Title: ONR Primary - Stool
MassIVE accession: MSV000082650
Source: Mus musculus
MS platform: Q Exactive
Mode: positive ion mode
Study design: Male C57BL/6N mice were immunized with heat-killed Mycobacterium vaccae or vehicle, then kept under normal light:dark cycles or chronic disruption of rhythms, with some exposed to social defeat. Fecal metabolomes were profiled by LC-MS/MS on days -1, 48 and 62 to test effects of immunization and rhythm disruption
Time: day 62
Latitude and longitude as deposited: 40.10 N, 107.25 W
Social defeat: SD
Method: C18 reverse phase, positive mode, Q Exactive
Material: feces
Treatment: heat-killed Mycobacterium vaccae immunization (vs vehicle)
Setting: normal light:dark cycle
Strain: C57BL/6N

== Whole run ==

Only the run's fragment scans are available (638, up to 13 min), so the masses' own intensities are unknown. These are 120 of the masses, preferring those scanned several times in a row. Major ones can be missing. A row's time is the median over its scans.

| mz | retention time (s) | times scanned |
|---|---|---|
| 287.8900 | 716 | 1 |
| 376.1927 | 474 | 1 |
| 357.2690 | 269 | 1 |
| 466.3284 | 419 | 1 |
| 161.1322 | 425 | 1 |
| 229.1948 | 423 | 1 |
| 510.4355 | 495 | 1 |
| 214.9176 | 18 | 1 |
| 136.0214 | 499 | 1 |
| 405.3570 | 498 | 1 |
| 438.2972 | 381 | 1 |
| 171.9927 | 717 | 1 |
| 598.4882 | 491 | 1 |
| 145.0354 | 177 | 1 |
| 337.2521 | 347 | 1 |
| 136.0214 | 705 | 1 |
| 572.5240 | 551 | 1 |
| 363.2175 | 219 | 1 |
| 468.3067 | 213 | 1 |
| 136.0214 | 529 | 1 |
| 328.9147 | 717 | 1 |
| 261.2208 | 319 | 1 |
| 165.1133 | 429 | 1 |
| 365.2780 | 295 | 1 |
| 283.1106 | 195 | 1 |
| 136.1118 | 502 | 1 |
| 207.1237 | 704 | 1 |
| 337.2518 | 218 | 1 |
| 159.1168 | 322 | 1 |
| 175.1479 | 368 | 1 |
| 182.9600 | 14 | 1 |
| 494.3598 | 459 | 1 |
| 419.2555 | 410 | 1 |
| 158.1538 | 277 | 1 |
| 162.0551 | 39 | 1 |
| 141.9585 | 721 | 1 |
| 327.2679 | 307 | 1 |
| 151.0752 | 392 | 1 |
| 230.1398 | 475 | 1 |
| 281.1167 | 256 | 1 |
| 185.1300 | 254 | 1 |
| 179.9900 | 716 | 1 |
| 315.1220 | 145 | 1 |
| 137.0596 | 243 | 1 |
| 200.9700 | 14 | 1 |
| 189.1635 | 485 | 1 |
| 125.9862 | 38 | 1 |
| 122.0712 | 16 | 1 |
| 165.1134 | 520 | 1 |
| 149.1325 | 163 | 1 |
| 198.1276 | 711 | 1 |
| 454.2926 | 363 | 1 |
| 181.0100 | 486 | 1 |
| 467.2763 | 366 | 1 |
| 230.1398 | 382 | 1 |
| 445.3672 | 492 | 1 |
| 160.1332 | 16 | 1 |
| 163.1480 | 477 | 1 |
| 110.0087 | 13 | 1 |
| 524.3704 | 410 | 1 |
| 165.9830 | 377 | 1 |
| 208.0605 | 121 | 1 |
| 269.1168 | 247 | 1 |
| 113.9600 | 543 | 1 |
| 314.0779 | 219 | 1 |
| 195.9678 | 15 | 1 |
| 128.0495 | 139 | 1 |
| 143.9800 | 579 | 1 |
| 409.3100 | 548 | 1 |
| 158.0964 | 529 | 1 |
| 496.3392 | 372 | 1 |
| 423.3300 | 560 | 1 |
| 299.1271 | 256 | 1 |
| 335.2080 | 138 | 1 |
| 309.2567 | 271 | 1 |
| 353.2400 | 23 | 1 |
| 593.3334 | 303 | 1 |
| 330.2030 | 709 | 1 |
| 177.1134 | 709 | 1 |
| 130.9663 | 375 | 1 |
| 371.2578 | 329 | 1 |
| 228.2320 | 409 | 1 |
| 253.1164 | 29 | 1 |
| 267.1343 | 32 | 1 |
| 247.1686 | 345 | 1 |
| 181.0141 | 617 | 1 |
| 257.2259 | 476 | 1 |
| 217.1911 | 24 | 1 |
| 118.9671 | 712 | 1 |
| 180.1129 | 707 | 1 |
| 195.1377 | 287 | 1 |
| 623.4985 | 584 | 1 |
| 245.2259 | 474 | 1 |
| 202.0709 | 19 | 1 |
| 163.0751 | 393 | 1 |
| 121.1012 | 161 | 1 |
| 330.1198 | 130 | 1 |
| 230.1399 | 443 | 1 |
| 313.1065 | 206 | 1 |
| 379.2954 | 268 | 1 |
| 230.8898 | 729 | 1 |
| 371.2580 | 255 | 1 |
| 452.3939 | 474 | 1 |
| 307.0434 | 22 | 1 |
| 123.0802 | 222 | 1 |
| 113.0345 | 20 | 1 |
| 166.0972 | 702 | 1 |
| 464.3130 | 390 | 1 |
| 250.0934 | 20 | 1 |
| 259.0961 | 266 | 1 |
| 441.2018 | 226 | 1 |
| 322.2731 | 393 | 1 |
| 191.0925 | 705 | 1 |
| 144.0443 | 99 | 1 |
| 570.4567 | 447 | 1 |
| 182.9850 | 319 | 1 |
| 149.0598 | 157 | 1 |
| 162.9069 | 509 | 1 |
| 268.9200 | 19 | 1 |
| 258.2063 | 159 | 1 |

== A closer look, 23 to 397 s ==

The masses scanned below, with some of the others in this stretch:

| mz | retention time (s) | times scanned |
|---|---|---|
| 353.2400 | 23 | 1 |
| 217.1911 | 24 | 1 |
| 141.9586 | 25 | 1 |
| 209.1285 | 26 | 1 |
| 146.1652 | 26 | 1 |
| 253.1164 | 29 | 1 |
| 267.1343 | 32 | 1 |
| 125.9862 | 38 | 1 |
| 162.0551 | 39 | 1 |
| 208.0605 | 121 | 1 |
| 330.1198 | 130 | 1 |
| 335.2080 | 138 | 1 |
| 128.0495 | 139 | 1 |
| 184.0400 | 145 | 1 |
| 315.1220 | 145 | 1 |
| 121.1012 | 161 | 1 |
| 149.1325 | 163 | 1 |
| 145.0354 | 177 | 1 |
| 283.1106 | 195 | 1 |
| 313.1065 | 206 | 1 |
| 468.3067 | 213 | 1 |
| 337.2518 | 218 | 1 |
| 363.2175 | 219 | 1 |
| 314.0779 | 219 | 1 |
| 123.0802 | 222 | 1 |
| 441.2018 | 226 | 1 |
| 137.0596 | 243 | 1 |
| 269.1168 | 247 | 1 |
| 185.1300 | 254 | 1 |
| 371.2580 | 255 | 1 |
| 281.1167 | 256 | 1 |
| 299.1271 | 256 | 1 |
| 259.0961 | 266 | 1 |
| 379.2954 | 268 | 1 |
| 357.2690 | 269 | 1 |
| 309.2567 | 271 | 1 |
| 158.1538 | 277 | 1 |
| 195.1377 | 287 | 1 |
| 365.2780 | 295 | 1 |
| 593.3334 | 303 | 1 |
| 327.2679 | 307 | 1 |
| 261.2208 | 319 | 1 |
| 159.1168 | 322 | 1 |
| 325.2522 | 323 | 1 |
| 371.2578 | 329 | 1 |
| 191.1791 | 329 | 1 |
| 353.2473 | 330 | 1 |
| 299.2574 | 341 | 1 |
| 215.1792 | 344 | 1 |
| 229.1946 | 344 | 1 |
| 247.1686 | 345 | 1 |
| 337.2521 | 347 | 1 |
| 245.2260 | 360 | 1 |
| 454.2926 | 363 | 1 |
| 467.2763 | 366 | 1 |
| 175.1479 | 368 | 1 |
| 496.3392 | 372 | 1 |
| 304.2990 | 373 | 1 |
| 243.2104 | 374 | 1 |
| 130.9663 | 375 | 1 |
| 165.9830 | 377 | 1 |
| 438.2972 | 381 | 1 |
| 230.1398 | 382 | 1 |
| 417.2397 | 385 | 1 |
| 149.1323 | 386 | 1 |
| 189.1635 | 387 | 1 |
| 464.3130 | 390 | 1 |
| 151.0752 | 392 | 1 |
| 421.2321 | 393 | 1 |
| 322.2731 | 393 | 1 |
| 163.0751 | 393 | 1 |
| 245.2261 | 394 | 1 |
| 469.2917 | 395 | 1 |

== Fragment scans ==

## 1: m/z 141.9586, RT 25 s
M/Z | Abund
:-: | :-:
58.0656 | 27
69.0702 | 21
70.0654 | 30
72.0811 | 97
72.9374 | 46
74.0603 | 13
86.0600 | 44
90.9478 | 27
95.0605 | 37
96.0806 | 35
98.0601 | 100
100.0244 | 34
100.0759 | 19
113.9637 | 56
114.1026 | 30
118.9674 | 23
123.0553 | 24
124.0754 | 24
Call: Reads as iron adduct ion (FeC3H4NO2+). A better scan would help confirm this.

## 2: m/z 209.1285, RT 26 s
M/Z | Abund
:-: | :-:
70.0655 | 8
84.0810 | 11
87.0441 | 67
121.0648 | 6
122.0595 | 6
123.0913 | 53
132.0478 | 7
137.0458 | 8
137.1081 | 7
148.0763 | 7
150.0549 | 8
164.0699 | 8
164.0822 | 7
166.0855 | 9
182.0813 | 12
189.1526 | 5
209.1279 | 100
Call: Tentative composition C11H17N2O2+.
Peak formulas, by exact mass:
70.0655: C4H8N+
84.0810: C5H10N+
87.0441: C4H7O2+
121.0648: C8H9O+ loss of C3H8N2O
122.0595: C7H8NO+ loss of C4H9NO
123.0913: C7H11N2+ loss of C4H6O2
137.1081: C8H13N2+ loss of C3H4O2
148.0763: C9H10NO+ loss of C2H7NO
150.0549: C8H8NO2+ loss of C3H9N
164.0699: C9H10NO2+ loss of C2H7N
166.0855: C9H12NO2+ loss of C2H5N
209.1279: C11H17N2O2+ precursor

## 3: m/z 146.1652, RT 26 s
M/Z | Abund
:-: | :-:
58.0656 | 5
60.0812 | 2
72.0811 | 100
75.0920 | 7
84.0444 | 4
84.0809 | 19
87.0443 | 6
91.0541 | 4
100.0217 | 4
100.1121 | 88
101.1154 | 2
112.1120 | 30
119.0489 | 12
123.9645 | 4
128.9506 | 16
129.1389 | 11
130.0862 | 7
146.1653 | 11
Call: [M+H]+ of C7H19N3; best candidate, uncertain: spermidine, NCCCCNCCCN. Class: Organonitrogen compounds.
Peak formulas, by exact mass:
58.0656: C3H8N+ loss of C4H12N2
72.0811: C4H10N+ loss of C3H10N2
75.0920: C3H11N2+ loss of C4H9N
100.1121: C6H14N+ loss of CH6N2
129.1389: C7H17N2+ loss of NH3
146.1653: C7H20N3+ precursor
Structure candidates for C7H19N3 [M+H]+, most likely first:
spermidine, NCCCCNCCCN 65%
something else 35%

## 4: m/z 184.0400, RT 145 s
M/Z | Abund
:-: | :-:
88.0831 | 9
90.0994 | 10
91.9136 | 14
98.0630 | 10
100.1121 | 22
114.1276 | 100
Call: No confident match or formula.

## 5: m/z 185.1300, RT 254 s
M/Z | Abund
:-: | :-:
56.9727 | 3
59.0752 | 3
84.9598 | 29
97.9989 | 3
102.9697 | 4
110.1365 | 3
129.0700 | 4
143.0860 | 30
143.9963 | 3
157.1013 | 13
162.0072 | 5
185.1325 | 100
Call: No annotation.

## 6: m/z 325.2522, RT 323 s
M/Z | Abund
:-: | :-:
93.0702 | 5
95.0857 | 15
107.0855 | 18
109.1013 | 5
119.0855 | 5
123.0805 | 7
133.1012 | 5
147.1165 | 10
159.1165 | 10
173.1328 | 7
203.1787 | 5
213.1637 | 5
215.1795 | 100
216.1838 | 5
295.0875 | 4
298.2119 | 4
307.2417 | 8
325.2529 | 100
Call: Ion formula C23H33O+; adduct and structure open.
Peak formulas, by exact mass:
93.0702: C7H9+
95.0857: C7H11+
107.0855: C8H11+
109.1013: C8H13+
119.0855: C9H11+
123.0805: C8H11O+
133.1012: C10H13+
147.1165: C11H15+
159.1165: C12H15+
173.1328: C13H17+
203.1787: C15H23+
213.1637: C16H21+
215.1795: C16H23+
307.2417: C23H31+ loss of H2O
325.2529: C23H33O+ precursor

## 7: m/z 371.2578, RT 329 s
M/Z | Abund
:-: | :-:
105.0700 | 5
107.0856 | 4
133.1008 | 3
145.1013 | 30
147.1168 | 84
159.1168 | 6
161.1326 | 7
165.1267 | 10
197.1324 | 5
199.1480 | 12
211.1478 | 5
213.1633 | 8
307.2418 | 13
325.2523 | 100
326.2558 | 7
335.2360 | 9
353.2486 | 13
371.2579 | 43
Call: Ion formula C24H35O3+; adduct and structure open. Class: Steroids and steroid derivatives.
Peak formulas, by exact mass:
105.0700: C8H9+
107.0856: C8H11+
145.1013: C11H13+
147.1168: C11H15+
159.1168: C12H15+
161.1326: C12H17+
165.1267: C11H17O+
197.1324: C15H17+
199.1480: C15H19+
211.1478: C16H19+
213.1633: C16H21+
307.2418: C23H31+ loss of CH2O2 + H2O
325.2523: C23H33O+ loss of CH2O2
335.2360: C24H31O+ loss of 2 H2O
353.2486: C24H33O2+ loss of H2O
371.2579: C24H35O3+ precursor

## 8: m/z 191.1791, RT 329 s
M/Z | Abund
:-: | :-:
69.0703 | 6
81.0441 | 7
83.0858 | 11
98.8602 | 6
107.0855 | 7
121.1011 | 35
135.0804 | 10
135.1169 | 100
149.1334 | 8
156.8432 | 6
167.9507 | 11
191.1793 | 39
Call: Ion formula C14H23+; adduct and structure open.
Peak formulas, by exact mass:
69.0703: C5H9+
83.0858: C6H11+
107.0855: C8H11+ loss of C6H12
121.1011: C9H13+ loss of C5H10
135.1169: C10H15+ loss of C4H8
149.1334: C11H17+ loss of C3H6
191.1793: C14H23+ precursor
Structure candidates for C14H24O [M+H-H2O]+, most likely first:
CC(C)=CC1(O)C2(C)CCC(C2)C1(C)C 8%
2-methyl-4-(2,6,6-trimethylcyclohexen-1-yl)but-3-en-2-ol, CC1=C(C=CC(C)(C)O)C(C)(C)CCC1 4%
1,2,3,3,5,6-hexamethylbicyclo[2.2.2]oct-5-en-2-ol, CC1=C(C)C2(C)CCC1C(C)(C)C2(C)O 3%
something else 85%

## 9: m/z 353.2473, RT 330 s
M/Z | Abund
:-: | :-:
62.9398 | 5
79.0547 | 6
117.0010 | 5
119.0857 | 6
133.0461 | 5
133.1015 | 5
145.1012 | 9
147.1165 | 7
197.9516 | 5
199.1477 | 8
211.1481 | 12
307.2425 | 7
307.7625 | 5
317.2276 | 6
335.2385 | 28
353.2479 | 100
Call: Ion C24H33O2+, likely [M+H-2H2O]+ of C24H36O4; structure open. Class: Steroids and steroid derivatives.
Peak formulas, by exact mass:
79.0547: C6H7+
119.0857: C9H11+
133.1015: C10H13+
145.1012: C11H13+
147.1165: C11H15+
199.1477: C15H19+
211.1481: C16H19+
307.2425: C23H31+ loss of CH2O2
317.2276: C24H29+ loss of 2 H2O
353.2479: C24H33O2+ precursor
Structure candidates, most likely first:
3,12-Diketocholanic acid, CC(CCC(=O)O)C1CCC2C3CCC4CC(=O)CCC4(C)C3CC(=O)C12C as [M+H-2H2O]+ 50%
3-Oxo-5beta-chola-7,11-dien-24-oic Acid, CC(CCC(=O)O)C1CCC2C3=CCC4CC(=O)CCC4(C)C3C=CC21C as [M+H-H2O]+ 13%
7,12-Dioxo-5beta-cholan-24-oic acid, CC(CCC(=O)O)C1CCC2C3C(=O)CC4CCCCC4(C)C3CC(=O)C12C as [M+H-2H2O]+ 6%
3,6-Diketocholanic acid, CC(CCC(=O)O)C1CCC2C3CC(=O)C4CC(=O)CCC4(C)C3CCC12C as [M+H-2H2O]+ 5%
3,7-Diketocholanic acid, CC(CCC(=O)O)C1CCC2C3C(=O)CC4CC(=O)CCC4(C)C3CCC12C as [M+H-2H2O]+ 3%
something else 23%

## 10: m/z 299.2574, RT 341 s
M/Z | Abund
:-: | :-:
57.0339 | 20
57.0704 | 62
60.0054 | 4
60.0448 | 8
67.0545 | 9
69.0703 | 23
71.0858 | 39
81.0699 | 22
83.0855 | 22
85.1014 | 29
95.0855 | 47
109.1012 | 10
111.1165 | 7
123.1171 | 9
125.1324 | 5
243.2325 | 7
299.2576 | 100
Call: Ion formula C18H35O3+; adduct and structure open. Class: Glycerolipids.
Peak formulas, by exact mass:
57.0339: C3H5O+
57.0704: C4H9+
67.0545: C5H7+
69.0703: C5H9+
71.0858: C5H11+
81.0699: C6H9+
83.0855: C6H11+
85.1014: C6H13+
95.0855: C7H11+
109.1012: C8H13+
111.1165: C8H15+
123.1171: C9H15+
125.1324: C9H17+
243.2325: C15H31O2+ loss of C3H4O
299.2576: C18H35O3+ precursor

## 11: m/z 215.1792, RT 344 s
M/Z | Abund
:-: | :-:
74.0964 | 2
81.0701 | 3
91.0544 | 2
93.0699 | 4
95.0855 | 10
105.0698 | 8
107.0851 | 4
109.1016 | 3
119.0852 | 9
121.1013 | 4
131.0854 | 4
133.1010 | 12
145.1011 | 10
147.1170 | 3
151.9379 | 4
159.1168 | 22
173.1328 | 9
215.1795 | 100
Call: Ion formula C16H23+; adduct and structure open.
Peak formulas, by exact mass:
81.0701: C6H9+
91.0544: C7H7+
93.0699: C7H9+
95.0855: C7H11+
105.0698: C8H9+
107.0851: C8H11+
109.1016: C8H13+
119.0852: C9H11+ loss of C7H12
121.1013: C9H13+ loss of C7H10
131.0854: C10H11+ loss of C6H12
133.1010: C10H13+ loss of C6H10
145.1011: C11H13+ loss of C5H10
147.1170: C11H15+ loss of C5H8
159.1168: C12H15+ loss of C4H8
173.1328: C13H17+ loss of C3H6
215.1795: C16H23+ precursor

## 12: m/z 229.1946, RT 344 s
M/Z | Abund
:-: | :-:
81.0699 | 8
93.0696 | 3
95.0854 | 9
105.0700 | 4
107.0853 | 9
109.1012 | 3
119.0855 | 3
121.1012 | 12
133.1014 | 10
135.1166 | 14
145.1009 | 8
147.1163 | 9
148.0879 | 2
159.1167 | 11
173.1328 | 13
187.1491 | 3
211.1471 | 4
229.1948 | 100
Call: Ion formula C17H25+; adduct and structure open.
Peak formulas, by exact mass:
81.0699: C6H9+
93.0696: C7H9+
95.0854: C7H11+
105.0700: C8H9+
107.0853: C8H11+
109.1012: C8H13+
119.0855: C9H11+
121.1012: C9H13+
133.1014: C10H13+ loss of C7H12
135.1166: C10H15+ loss of C7H10
145.1009: C11H13+ loss of C6H12
147.1163: C11H15+ loss of C6H10
159.1167: C12H15+ loss of C5H10
173.1328: C13H17+ loss of C4H8
187.1491: C14H19+ loss of C3H6
229.1948: C17H25+ precursor

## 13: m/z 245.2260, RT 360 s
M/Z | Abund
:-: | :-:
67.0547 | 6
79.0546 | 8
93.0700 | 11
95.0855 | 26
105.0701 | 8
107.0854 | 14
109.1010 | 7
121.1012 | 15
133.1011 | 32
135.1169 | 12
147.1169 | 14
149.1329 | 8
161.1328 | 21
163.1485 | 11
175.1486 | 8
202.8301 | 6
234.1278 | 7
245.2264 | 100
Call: Ion formula C18H29+; adduct and structure open.
Peak formulas, by exact mass:
67.0547: C5H7+
79.0546: C6H7+
93.0700: C7H9+
95.0855: C7H11+
105.0701: C8H9+
107.0854: C8H11+
109.1010: C8H13+
121.1012: C9H13+
133.1011: C10H13+
135.1169: C10H15+
147.1169: C11H15+ loss of C7H14
149.1329: C11H17+ loss of C7H12
161.1328: C12H17+ loss of C6H12
163.1485: C12H19+ loss of C6H10
175.1486: C13H19+ loss of C5H10
245.2264: C18H29+ precursor

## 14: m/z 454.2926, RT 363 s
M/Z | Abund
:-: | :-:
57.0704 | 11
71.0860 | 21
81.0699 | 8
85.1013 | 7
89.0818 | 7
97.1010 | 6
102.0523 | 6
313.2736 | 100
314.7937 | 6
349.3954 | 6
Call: lysophosphatidylethanolamine; LPE 16:0; C21H44NO7P; [M+H]+.
Peak formulas, by exact mass:
57.0704: C4H9+
71.0860: C5H11+
81.0699: C6H9+
85.1013: C6H13+
97.1010: C7H13+
313.2736: C19H37O3+

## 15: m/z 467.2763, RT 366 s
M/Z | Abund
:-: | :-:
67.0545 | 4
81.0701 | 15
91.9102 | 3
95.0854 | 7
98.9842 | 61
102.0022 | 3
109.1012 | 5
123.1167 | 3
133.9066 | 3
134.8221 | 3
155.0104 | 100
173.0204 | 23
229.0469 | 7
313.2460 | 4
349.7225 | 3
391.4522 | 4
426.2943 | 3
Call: Ion C22H44O8P+, likely [M+H]+ of C22H43O8P; structure open. Class: Glycerophospholipids.
Peak formulas, by exact mass:
81.0701: C6H9+
95.0854: C7H11+
98.9842: H4O4P+
109.1012: C8H13+
155.0104: C3H8O5P+
173.0204: C3H10O6P+
229.0469: C6H14O7P+

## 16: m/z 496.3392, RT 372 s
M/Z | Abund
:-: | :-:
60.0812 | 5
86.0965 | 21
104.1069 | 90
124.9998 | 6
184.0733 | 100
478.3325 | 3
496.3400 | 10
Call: Level 3: LPC 16:0 | C24H50NO7P | [M+H]+.
Peak formulas, by exact mass:
60.0812: C3H10N+
86.0965: C5H12N+
104.1069: C5H14NO+
124.9998: C2H6O4P+
184.0733: C5H15NO4P+
496.3400: C24H51NO7P+ precursor

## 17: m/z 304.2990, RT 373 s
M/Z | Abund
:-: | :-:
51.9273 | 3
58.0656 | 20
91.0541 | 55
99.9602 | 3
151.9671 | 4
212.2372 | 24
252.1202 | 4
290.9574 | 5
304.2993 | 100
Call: [M]+ of C21H38N: Benzododecinium, CCCCCCCCCCCC[N+](C)(C)Cc1ccccc1, or an isomer much like it. Class: Benzene and substituted derivatives.
Peak formulas, by exact mass:
58.0656: C3H8N+
91.0541: C7H7+
212.2372: C14H30N+ loss of C7H8
304.2993: C21H38N+ precursor

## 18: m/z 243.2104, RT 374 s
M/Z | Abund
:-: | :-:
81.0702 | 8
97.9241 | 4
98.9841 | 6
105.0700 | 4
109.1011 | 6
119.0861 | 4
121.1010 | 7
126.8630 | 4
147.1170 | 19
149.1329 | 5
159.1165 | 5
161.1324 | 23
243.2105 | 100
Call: Ion formula C18H27+; adduct and structure open.
Peak formulas, by exact mass:
81.0702: C6H9+
105.0700: C8H9+
109.1011: C8H13+
119.0861: C9H11+
121.1010: C9H13+
147.1170: C11H15+ loss of C7H12
149.1329: C11H17+ loss of C7H10
159.1165: C12H15+ loss of C6H12
161.1324: C12H17+ loss of C6H10
243.2105: C18H27+ precursor
Structure candidates, most likely first:
CC12CC=C3C4=C(CCCC4)CCC3C1CCC2 as [M+H]+ 20%
2,14-dimethyltetracyclo[8.6.0.02,7.011,14]hexadec-7-en-5-ol, CC12CCC1C1CC=C3CC(O)CCC3(C)C1CC2 as [M+H-H2O]+ 6%
CC12CCC3C4CCC(O)CC4CCC3C1CCC2O as [M+H-2H2O]+ 6%
something else 68%

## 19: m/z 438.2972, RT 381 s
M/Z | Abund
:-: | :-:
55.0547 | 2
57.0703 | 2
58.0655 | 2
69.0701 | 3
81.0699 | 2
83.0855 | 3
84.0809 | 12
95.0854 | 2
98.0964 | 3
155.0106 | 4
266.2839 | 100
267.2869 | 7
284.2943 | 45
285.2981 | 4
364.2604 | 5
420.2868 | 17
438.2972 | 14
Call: LPE O-16:1, C21H44NO6P, [M+H]+ (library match). Class: ether lysophosphatidylethanolamine.
Peak formulas, by exact mass:
81.0699: C6H9+
83.0855: C6H11+
84.0809: C5H10N+
95.0854: C7H11+
98.0964: C6H12N+
155.0106: C3H8O5P+
266.2839: C18H36N+
284.2943: C18H38NO+
364.2604: C18H39NO4P+ loss of C3H6O2
420.2868: C21H43NO5P+ loss of H2O
438.2972: C21H45NO6P+ precursor

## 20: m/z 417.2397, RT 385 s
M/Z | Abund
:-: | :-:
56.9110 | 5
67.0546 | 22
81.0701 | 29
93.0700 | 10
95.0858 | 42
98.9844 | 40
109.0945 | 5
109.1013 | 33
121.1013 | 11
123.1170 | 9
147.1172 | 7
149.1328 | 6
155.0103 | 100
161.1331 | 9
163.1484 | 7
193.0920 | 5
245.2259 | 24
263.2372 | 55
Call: Tentative composition C21H38O6P+.
Peak formulas, by exact mass:
67.0546: C5H7+
81.0701: C6H9+
93.0700: C7H9+
95.0858: C7H11+
98.9844: H4O4P+
109.1013: C8H13+
121.1013: C9H13+
123.1170: C9H15+
147.1172: C11H15+
149.1328: C11H17+
155.0103: C3H8O5P+
161.1331: C12H17+
163.1484: C12H19+
245.2259: C18H29+
263.2372: C18H31O+
Structure candidates for C21H37O6P [M+H]+, most likely first:
CPA(18:2(9Z,12Z)/0:0), CCCCCC=CCC=CCCCCCCCC(=O)OCC1COP(=O)(O)O1 43%
something else 57%

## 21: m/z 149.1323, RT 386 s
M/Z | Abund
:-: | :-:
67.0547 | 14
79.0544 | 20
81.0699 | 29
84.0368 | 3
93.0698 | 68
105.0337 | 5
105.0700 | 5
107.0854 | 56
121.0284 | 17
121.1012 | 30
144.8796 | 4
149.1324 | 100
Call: Ion formula C11H17+; adduct and structure open.
Peak formulas, by exact mass:
67.0547: C5H7+ loss of C6H10
79.0544: C6H7+ loss of C5H10
81.0699: C6H9+ loss of C5H8
93.0698: C7H9+ loss of C4H8
105.0700: C8H9+ loss of C3H8
107.0854: C8H11+ loss of C3H6
121.1012: C9H13+ loss of C2H4
149.1324: C11H17+ precursor

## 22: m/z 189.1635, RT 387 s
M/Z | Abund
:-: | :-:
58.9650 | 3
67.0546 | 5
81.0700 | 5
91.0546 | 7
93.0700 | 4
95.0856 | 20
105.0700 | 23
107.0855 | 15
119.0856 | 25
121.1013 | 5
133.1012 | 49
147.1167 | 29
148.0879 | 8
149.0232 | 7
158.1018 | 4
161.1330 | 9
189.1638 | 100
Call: Ion formula C14H21+; adduct and structure open.
Peak formulas, by exact mass:
67.0546: C5H7+
81.0700: C6H9+
91.0546: C7H7+ loss of C7H14
93.0700: C7H9+ loss of C7H12
95.0856: C7H11+ loss of C7H10
105.0700: C8H9+ loss of C6H12
107.0855: C8H11+ loss of C6H10
119.0856: C9H11+ loss of C5H10
121.1013: C9H13+ loss of C5H8
133.1012: C10H13+ loss of C4H8
147.1167: C11H15+ loss of C3H6
161.1330: C12H17+ loss of C2H4
189.1638: C14H21+ precursor

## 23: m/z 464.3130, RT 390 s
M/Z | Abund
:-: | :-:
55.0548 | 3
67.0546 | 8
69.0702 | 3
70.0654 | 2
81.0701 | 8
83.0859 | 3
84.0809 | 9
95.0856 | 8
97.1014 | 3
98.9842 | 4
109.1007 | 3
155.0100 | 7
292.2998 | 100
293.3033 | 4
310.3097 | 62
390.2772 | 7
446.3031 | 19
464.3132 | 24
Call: Ion C23H47NO6P+, likely [M+H]+ of C23H46NO6P; structure open. Class: Glycerophospholipids.
Peak formulas, by exact mass:
67.0546: C5H7+
81.0701: C6H9+
84.0809: C5H10N+
95.0856: C7H11+
155.0100: C3H8O5P+
292.2998: C20H38N+
310.3097: C20H40NO+
390.2772: C20H41NO4P+ loss of C3H6O2
446.3031: C23H45NO5P+ loss of H2O
464.3132: C23H47NO6P+ precursor
Structure candidates for C23H46NO6P [M+H]+, most likely first:
CCCCCC=CCC=CCCCCCCCCNCCOP(=O)(O)OCC(O)CO (in silico) 13%
something else 87%

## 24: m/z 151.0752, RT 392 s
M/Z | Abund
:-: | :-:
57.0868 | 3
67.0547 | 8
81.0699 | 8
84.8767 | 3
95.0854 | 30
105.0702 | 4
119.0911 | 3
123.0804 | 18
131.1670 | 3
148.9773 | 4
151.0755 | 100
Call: Ion formula C9H11O2+; adduct and structure open.
Peak formulas, by exact mass:
67.0547: C5H7+ loss of C4H4O2
81.0699: C6H9+ loss of C3H2O2
95.0854: C7H11+ loss of C2O2
105.0702: C8H9+ loss of CH2O2
123.0804: C8H11O+ loss of CO
151.0755: C9H11O2+ precursor

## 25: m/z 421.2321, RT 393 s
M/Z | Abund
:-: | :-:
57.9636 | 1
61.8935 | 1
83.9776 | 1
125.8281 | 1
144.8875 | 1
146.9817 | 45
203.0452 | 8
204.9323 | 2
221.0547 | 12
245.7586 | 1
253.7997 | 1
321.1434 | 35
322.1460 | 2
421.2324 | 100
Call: Ion C18H39NaO7P+, likely [M+Na]+ of C18H39O7P; structure open. Class: Organic phosphoric acids and derivatives.
Peak formulas, by exact mass:
146.9817: C2H5NaO4P+
203.0452: C6H13NaO4P+
221.0547: C6H15NaO5P+
321.1434: C12H27NaO6P+
421.2324: C18H39NaO7P+ precursor
Structure candidates for C18H39O7P [M+Na]+, most likely first:
Tri(butoxyethyl)phosphate, CCCCOCCOP(=O)(OCCOCCCC)OCCOCCCC 17%
something else 83%

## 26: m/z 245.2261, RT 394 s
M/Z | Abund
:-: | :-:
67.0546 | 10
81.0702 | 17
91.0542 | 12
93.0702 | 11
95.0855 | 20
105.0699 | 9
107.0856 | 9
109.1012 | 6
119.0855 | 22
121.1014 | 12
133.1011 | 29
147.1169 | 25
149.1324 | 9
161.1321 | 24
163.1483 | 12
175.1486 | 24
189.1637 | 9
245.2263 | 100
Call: Ion formula C18H29+; adduct and structure open.
Peak formulas, by exact mass:
67.0546: C5H7+
81.0702: C6H9+
91.0542: C7H7+
93.0702: C7H9+
95.0855: C7H11+
105.0699: C8H9+
107.0856: C8H11+
109.1012: C8H13+
119.0855: C9H11+
121.1014: C9H13+
133.1011: C10H13+
147.1169: C11H15+ loss of C7H14
149.1324: C11H17+ loss of C7H12
161.1321: C12H17+ loss of C6H12
163.1483: C12H19+ loss of C6H10
175.1486: C13H19+ loss of C5H10
189.1637: C14H21+ loss of C4H8
245.2263: C18H29+ precursor

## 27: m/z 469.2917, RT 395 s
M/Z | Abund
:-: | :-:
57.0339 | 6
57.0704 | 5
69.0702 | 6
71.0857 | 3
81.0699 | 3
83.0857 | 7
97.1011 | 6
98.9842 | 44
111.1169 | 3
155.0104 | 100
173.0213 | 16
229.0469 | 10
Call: Lipid LPG O-16:1 (C22H45O8P, [M+H]+); chains and positions are not fixed.
Peak formulas, by exact mass:
57.0339: C3H5O+
57.0704: C4H9+
69.0702: C5H9+
83.0857: C6H11+
97.1011: C7H13+
98.9842: H4O4P+
155.0104: C3H8O5P+
173.0213: C3H10O6P+
229.0469: C6H14O7P+

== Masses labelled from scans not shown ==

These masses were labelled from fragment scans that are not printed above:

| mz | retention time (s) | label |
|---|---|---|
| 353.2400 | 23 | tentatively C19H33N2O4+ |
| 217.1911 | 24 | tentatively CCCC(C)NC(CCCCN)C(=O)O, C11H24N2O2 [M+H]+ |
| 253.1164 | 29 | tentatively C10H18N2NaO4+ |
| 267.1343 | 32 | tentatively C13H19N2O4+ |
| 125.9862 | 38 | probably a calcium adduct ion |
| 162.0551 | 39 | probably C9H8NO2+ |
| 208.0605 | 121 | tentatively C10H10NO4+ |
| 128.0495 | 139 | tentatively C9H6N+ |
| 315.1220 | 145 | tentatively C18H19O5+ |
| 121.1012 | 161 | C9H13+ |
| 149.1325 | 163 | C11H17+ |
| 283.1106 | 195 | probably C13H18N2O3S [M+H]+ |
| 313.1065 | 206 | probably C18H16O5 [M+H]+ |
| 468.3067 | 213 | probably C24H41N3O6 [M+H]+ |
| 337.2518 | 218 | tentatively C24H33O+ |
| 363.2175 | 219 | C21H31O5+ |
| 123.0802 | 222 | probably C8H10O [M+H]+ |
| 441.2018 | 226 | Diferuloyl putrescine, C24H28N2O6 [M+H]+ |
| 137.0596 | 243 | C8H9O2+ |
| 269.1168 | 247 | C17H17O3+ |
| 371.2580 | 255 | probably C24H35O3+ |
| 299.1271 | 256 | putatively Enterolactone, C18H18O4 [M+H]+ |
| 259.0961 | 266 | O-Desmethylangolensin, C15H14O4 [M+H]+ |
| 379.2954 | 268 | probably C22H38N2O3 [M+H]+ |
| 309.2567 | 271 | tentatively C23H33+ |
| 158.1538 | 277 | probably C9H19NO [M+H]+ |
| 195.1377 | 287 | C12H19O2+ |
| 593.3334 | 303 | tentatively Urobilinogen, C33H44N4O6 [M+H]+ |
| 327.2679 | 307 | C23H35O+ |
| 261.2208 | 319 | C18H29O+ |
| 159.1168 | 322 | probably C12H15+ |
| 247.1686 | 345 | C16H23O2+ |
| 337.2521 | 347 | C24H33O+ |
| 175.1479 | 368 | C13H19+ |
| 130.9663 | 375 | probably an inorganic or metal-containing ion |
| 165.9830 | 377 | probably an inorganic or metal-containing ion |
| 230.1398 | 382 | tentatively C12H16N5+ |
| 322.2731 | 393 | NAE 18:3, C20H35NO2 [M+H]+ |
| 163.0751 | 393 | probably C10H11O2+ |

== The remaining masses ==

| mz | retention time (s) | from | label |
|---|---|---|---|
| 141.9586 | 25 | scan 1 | probably an iron adduct ion |
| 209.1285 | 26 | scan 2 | tentatively C11H17N2O2+ |
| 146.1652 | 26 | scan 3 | tentatively spermidine, C7H19N3 [M+H]+ |
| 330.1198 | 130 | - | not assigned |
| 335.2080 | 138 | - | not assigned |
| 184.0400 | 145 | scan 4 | not assigned |
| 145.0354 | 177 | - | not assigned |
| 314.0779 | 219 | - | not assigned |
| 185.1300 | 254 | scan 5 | not assigned |
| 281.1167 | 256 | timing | probably [M+H-H2O]+ of the molecule that gives 299.1271 (putatively Enterolactone) |
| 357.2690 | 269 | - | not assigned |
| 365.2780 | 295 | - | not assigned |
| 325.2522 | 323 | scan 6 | C23H33O+ |
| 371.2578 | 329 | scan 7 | C24H35O3+ |
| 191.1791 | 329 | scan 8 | C14H23+ |
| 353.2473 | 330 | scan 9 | probably C24H36O4 [M+H-2H2O]+ |
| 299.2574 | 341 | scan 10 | C18H35O3+ |
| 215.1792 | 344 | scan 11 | C16H23+ |
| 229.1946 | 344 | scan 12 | C17H25+ |
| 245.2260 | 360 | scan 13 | C18H29+ |
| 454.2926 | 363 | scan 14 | LPE 16:0, C21H44NO7P [M+H]+ |
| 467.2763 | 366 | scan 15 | probably C22H43O8P [M+H]+ |
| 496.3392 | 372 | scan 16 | LPC 16:0, C24H50NO7P [M+H]+ |
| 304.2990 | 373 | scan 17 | Benzododecinium or an isomer, C21H38N [M]+, usually a lab contaminant |
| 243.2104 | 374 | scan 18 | C18H27+ |
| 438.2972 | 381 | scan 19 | putatively LPE O-16:1, C21H44NO6P [M+H]+ |
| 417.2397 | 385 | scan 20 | tentatively C21H38O6P+ |
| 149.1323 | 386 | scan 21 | C11H17+ |
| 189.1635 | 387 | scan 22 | C14H21+ |
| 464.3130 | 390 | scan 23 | probably C23H46NO6P [M+H]+ |
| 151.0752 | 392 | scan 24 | C9H11O2+ |
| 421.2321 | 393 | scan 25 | probably C18H39O7P [M+Na]+ |
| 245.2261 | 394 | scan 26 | C18H29+ |
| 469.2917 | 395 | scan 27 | LPG O-16:1, C22H45O8P [M+H]+ |

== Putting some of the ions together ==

- At 256 s, 2 masses probably come from one molecule, putatively Enterolactone (C18H18O4): 299.1271 [M+H]+ and 281.1167 [M+H-H2O]+.